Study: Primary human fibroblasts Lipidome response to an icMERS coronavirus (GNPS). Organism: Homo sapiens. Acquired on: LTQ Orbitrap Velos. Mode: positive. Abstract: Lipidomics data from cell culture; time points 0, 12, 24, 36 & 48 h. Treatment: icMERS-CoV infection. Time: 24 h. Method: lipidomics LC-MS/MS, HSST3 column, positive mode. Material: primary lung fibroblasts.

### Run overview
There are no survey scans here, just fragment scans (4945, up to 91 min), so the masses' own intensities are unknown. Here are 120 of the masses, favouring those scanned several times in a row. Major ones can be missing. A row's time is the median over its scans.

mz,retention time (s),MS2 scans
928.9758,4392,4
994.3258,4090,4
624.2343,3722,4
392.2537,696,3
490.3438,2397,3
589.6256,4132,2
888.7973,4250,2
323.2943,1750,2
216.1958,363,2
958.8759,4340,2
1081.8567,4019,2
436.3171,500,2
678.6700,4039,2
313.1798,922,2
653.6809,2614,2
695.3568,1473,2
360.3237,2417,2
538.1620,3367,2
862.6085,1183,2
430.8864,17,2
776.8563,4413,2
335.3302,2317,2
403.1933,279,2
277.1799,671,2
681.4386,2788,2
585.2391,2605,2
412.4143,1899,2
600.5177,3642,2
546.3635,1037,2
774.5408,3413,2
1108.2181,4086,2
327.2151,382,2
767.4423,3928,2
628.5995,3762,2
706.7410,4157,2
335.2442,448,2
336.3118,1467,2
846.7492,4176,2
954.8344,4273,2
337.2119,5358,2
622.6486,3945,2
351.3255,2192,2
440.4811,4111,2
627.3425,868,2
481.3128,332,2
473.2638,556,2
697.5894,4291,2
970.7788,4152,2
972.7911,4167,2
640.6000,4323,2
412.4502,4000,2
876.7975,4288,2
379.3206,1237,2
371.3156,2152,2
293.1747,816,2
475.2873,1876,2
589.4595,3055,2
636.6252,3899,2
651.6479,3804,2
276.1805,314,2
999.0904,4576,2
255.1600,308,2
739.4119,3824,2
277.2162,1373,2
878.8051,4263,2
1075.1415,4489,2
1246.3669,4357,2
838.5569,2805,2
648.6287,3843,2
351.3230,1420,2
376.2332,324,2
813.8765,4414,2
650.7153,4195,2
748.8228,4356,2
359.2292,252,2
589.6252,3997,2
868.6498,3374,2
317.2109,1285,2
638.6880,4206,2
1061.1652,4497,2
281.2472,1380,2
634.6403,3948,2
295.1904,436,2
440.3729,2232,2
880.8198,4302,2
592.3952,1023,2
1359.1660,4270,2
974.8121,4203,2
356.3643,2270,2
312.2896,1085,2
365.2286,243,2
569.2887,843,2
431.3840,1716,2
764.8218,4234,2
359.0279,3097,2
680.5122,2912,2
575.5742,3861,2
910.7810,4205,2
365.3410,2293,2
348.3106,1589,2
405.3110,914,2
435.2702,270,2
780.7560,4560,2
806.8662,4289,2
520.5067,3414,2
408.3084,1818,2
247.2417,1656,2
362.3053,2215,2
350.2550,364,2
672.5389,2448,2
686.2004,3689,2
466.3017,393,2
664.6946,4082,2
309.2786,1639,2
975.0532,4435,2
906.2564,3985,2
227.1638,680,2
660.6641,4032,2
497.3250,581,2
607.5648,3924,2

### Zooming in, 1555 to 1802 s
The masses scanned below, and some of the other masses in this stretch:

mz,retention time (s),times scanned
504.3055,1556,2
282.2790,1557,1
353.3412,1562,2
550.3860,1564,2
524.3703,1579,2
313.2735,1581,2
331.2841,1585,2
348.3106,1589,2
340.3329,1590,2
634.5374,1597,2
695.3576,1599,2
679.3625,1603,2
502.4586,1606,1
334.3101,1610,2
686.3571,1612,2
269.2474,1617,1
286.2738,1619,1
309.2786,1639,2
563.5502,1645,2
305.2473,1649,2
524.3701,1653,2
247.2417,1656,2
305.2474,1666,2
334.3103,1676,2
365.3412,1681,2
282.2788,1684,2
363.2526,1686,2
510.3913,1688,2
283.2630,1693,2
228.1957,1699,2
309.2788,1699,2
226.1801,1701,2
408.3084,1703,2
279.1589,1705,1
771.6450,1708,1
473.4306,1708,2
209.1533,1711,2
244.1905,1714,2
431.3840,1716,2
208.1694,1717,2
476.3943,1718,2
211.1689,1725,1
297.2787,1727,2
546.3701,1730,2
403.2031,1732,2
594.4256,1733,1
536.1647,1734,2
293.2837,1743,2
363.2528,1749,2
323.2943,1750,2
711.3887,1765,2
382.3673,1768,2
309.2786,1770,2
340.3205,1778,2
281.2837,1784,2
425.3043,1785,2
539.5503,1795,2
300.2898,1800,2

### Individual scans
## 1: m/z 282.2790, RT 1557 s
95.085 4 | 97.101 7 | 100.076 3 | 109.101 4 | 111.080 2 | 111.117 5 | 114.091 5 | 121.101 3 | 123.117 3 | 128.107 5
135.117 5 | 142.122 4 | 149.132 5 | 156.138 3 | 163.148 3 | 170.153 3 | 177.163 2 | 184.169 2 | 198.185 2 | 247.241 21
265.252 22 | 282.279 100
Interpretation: A weak lead: FA 18:1 amide, C18H35NO, [M+H]+.
Annotated peaks:
- 282.279 precursor
- 265.252 C18H33O+
- 247.241 C18H31+
- 198.185 C12H24NO+
- 184.169 C11H22NO+
- 170.153 C10H20NO+
- 156.138 C9H18NO+
- 149.132 C11H17+
- 142.122 C8H16NO+
- 135.117 C10H15+
- 128.107 C7H14NO+
- 123.117 C9H15+
- 121.101 C9H13+
- 114.091 C6H12NO+
- 111.117 C8H15+
- 111.080 C7H11O+
- 109.101 C8H13+
- 100.076 C5H10NO+
- 97.101 C7H13+
- 95.085 C7H11+

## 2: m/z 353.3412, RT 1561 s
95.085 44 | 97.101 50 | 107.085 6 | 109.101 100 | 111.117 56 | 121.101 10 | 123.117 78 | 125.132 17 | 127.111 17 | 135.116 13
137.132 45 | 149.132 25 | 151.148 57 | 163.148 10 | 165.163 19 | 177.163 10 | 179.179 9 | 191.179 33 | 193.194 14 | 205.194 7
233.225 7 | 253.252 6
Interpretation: C23H45O2+; most likely C23H44O2 as [M+H]+. No structure assigned.
Annotated peaks:
- 253.252 C17H33O+
- 193.194 C14H25+
- 191.179 C14H23+
- 179.179 C13H23+
- 177.163 C13H21+
- 165.163 C12H21+
- 163.148 C12H19+
- 151.148 C11H19+
- 149.132 C11H17+
- 137.132 C10H17+
- 135.116 C10H15+
- 127.111 C8H15O+
- 125.132 C9H17+
- 123.117 C9H15+
- 121.101 C9H13+
- 111.117 C8H15+
- 109.101 C8H13+
- 107.085 C8H11+
- 97.101 C7H13+
- 95.085 C7H11+

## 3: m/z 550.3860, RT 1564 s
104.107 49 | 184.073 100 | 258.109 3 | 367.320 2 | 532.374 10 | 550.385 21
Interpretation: Fragments are those of a lysophosphatidylcholine. Mass fits LPC 20:1, C28H56NO7P, as [M+H]+.
Annotated peaks:
- 550.385 precursor
- 532.374 C28H55NO6P+
- 184.073 C5H15NO4P+
- 104.107 C5H14NO+

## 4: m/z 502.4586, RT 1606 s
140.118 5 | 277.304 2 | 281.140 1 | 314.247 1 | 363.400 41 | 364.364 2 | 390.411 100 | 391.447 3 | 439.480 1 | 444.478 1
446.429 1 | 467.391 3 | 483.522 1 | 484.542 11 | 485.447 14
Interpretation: Ranked ion formulas (unconfirmed): C33H60NO2+, score 0.68. The first would be C33H59NO2 as [M+H]+. Assuming C33H60NO2+: fragment formulas: 390.411 C27H52N+, 363.400 C26H51+.

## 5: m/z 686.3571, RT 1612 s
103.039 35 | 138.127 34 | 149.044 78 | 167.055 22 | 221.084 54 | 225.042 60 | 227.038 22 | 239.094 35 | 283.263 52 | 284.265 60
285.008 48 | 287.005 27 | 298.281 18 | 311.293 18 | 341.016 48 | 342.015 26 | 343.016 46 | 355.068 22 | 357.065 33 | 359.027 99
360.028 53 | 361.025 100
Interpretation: Low-mass fragments fit 138.127 C9H16N+, 103.039 C4H7O3+.

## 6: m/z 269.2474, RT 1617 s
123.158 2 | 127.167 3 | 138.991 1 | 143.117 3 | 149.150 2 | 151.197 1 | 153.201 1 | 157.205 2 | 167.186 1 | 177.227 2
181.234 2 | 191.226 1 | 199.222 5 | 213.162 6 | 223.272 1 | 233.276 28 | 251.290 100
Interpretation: Ion formula probably C17H33O2+. Another ion of the same compound would help confirm this. Some main peaks are unassigned, so the spectrum may be mixed.

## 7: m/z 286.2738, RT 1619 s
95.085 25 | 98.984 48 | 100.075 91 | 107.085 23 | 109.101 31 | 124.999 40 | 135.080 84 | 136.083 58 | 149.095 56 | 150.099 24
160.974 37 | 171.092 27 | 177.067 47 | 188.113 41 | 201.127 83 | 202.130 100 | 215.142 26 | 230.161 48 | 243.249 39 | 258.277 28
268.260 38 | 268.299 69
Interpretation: C17H36NO2+; most likely C17H35NO2 as [M+H]+. No structure assigned.

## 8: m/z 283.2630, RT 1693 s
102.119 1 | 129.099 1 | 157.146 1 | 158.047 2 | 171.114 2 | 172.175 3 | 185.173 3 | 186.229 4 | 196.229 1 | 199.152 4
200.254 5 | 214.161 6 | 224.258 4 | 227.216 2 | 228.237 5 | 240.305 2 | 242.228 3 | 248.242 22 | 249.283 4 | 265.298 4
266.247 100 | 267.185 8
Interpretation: Ion formula probably C18H35O2+. A better scan would help confirm this. Some main peaks are unassigned, so the spectrum may be mixed.

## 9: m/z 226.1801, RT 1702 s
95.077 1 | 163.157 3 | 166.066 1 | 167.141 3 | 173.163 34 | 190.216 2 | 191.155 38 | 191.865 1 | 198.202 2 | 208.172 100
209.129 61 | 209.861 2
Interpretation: The ion is C13H24NO2+. A better scan would help confirm this. Some main peaks are unassigned, so the spectrum may be mixed.

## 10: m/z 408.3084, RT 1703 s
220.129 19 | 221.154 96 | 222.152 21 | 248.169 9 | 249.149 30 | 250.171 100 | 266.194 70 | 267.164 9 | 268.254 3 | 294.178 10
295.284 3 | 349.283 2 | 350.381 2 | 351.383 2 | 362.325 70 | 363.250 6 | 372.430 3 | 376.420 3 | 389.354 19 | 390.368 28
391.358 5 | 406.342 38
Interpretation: Ion formula probably C24H42NO4+. Some main peaks are unassigned, so the spectrum may be mixed.

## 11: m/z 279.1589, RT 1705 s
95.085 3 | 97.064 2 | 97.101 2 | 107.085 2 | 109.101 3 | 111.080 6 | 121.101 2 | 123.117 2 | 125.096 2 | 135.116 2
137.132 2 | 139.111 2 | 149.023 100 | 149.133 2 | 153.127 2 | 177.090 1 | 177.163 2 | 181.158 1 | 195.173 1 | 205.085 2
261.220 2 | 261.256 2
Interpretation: Tentatively Dibutyl phthalate, CCCCOC(=O)c1ccccc1C(=O)OCCCC or a related isomer (C16H22O4, [M+H]+). Class: Benzene and substituted derivatives.
Annotated peaks:
- 149.023 C8H5O3+
- 111.080 C7H11O+

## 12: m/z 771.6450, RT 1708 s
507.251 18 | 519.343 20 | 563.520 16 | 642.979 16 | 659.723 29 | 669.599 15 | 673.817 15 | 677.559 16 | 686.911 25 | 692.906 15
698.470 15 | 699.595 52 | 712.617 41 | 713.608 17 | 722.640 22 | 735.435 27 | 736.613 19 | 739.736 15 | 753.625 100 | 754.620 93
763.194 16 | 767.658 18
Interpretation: Neutral losses: NH3 to 754.620, H2O + NH3 to 736.613.

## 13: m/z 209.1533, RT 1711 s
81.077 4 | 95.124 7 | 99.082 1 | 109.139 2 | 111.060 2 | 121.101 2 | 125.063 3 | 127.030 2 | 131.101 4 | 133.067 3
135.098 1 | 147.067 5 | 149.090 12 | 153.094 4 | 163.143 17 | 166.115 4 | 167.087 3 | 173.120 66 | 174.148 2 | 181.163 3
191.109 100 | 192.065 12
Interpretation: The ion is C13H21O2+. A better scan would help confirm this. Some main peaks are unassigned, so the spectrum may be mixed.

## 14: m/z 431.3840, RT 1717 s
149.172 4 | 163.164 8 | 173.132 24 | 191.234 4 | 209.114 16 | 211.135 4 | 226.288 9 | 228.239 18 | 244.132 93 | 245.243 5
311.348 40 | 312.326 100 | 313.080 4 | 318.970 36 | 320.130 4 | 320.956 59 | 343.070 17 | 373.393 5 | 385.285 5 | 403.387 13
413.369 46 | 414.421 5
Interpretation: Neutral losses: CO to 403.387. Low-mass fragments fit 173.132 C13H17+.

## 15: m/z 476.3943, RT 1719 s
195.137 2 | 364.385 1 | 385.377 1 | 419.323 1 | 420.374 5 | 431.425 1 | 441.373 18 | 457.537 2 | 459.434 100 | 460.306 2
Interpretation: Ion formula probably C26H54NO6+. A better scan would help confirm this. Some main peaks are unassigned, so the spectrum may be mixed.

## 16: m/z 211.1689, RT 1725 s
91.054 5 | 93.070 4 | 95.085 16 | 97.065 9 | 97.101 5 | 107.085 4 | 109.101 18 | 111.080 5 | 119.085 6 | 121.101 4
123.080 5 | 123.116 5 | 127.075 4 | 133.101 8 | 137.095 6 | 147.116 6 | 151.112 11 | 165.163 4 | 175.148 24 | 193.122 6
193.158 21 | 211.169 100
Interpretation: The ion is C13H23O2+.
Annotated peaks:
- 211.169 precursor
- 193.158 C13H21O+
- 175.148 C13H19+
- 165.163 C12H21+
- 151.112 C10H15O+
- 147.116 C11H15+
- 137.095 C9H13O+
- 133.101 C10H13+
- 127.075 C7H11O2+
- 123.116 C9H15+
- 123.080 C8H11O+
- 121.101 C9H13+
- 111.080 C7H11O+
- 109.101 C8H13+
- 107.085 C8H11+
- 97.101 C7H13+
- 97.065 C6H9O+
- 95.085 C7H11+
- 93.070 C7H9+
- 91.054 C7H7+

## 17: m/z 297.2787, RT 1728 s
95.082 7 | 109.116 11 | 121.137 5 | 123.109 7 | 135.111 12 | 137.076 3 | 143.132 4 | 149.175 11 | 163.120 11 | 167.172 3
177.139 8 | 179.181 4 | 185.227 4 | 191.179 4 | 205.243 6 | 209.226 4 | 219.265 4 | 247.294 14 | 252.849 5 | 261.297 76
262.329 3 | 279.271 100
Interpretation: C19H37O2+; most likely C19H36O2 as [M+H]+. No structure assigned.

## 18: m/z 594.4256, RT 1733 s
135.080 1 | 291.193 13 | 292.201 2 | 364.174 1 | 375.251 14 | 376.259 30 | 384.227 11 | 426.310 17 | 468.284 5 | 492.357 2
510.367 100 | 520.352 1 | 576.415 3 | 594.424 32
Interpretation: Ranked ion formulas (unconfirmed): C34H61NO5P+, score 0.47.

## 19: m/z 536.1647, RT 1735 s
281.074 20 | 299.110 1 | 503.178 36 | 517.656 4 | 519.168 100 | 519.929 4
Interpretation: Likely siloxane background ion. A better scan would help confirm this.

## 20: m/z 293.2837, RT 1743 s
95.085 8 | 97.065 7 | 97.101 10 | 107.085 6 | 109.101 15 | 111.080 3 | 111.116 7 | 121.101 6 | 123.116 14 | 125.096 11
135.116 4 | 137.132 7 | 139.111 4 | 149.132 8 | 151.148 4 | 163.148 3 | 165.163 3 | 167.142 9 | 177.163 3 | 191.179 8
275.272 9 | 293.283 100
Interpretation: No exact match. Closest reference: Lactobacillic acid, CCCCCCC1CC1CCCCCCCCCC(=O)O ([M+H-H2O]+ 279.2682), shifted by +14.0157 (+CH2). That gives C20H37O+. Likely change: one more CH2 (methylated form or homolog). The formula is firmer than the structure.
Annotated peaks:
- 293.283 precursor
- 275.272 C20H35+
- 191.179 C14H23+
- 177.163 C13H21+
- 167.142 C11H19O+
- 165.163 C12H21+
- 163.148 C12H19+
- 151.148 C11H19+
- 149.132 C11H17+
- 139.111 C9H15O+
- 137.132 C10H17+
- 135.116 C10H15+
- 125.096 C8H13O+
- 123.116 C9H15+
- 121.101 C9H13+
- 111.116 C8H15+
- 111.080 C7H11O+
- 109.101 C8H13+
- 107.085 C8H11+
- 97.101 C7H13+
- 97.065 C6H9O+
- 95.085 C7H11+

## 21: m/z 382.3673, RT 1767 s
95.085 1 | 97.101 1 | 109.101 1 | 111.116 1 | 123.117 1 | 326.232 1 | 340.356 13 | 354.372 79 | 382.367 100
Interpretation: The ion is C24H48NO2+.
Annotated peaks:
- 382.367 precursor
- 354.372 C23H48NO+
- 340.356 C22H46NO+

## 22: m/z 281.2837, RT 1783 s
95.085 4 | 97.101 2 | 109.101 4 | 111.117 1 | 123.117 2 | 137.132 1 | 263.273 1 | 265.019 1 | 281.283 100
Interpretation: The ion is C19H37O+.
Annotated peaks:
- 281.283 precursor
- 263.273 C19H35+
- 137.132 C10H17+
- 123.117 C9H15+
- 111.117 C8H15+
- 109.101 C8H13+
- 97.101 C7H13+
- 95.085 C7H11+

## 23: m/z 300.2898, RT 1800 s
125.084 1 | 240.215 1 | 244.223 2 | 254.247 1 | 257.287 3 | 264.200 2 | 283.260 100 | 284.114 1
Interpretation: The ion is C18H38NO2+.
Annotated peaks:
- 283.260 C18H35O2+

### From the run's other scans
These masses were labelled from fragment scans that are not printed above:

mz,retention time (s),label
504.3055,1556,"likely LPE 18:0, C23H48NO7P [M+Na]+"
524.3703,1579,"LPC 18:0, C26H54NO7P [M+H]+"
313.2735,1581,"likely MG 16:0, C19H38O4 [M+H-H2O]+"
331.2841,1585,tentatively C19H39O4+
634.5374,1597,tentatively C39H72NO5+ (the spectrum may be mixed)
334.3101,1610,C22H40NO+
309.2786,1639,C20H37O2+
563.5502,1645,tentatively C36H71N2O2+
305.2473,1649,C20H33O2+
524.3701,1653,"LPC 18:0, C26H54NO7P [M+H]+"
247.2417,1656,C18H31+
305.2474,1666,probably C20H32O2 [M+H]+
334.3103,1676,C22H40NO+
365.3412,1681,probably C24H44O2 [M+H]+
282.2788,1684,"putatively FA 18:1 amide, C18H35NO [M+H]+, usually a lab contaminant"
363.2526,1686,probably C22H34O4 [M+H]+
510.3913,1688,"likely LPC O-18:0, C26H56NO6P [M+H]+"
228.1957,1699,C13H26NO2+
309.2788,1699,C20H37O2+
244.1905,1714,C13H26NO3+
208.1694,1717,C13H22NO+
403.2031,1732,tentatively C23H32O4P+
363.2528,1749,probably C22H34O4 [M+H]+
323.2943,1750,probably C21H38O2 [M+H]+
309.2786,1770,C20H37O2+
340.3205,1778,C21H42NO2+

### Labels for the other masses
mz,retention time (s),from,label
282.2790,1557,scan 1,"tentatively FA 18:1 amide, C18H35NO [M+H]+, usually a lab contaminant"
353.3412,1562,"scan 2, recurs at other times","probably C23H44O2 [M+H]+ (perhaps background, or a peak's tail)"
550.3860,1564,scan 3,"LPC 20:1, C28H56NO7P [M+H]+"
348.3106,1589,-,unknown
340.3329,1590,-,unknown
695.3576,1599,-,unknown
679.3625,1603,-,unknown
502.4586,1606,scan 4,unknown
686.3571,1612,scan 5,unknown
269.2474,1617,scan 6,tentatively C17H33O2+ (the spectrum may be mixed)
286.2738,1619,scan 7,probably C17H35NO2 [M+H]+
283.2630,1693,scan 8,tentatively C18H35O2+ (the spectrum may be mixed)
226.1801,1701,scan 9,probably C13H24NO2+ (the spectrum may be mixed)
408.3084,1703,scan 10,tentatively C24H42NO4+ (the spectrum may be mixed)
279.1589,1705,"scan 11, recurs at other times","tentatively Dibutyl phthalate or an isomer, C16H22O4 [M+H]+, usually a lab contaminant (perhaps background, or a peak's tail)"
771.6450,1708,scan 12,unknown
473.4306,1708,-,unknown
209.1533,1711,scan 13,probably C13H21O2+ (the spectrum may be mixed)
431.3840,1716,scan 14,unknown
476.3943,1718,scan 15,tentatively C26H54NO6+ (the spectrum may be mixed)
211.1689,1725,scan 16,C13H23O2+
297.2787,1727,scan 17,probably C19H36O2 [M+H]+
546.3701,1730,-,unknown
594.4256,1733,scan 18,unknown
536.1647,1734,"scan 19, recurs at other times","probably a siloxane background ion (perhaps background, or a peak's tail)"
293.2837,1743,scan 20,C20H37O+
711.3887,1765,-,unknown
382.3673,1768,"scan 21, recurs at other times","C24H48NO2+ (perhaps background, or a peak's tail)"
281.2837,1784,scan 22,C19H37O+
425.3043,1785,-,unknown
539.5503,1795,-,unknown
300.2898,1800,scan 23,C18H38NO2+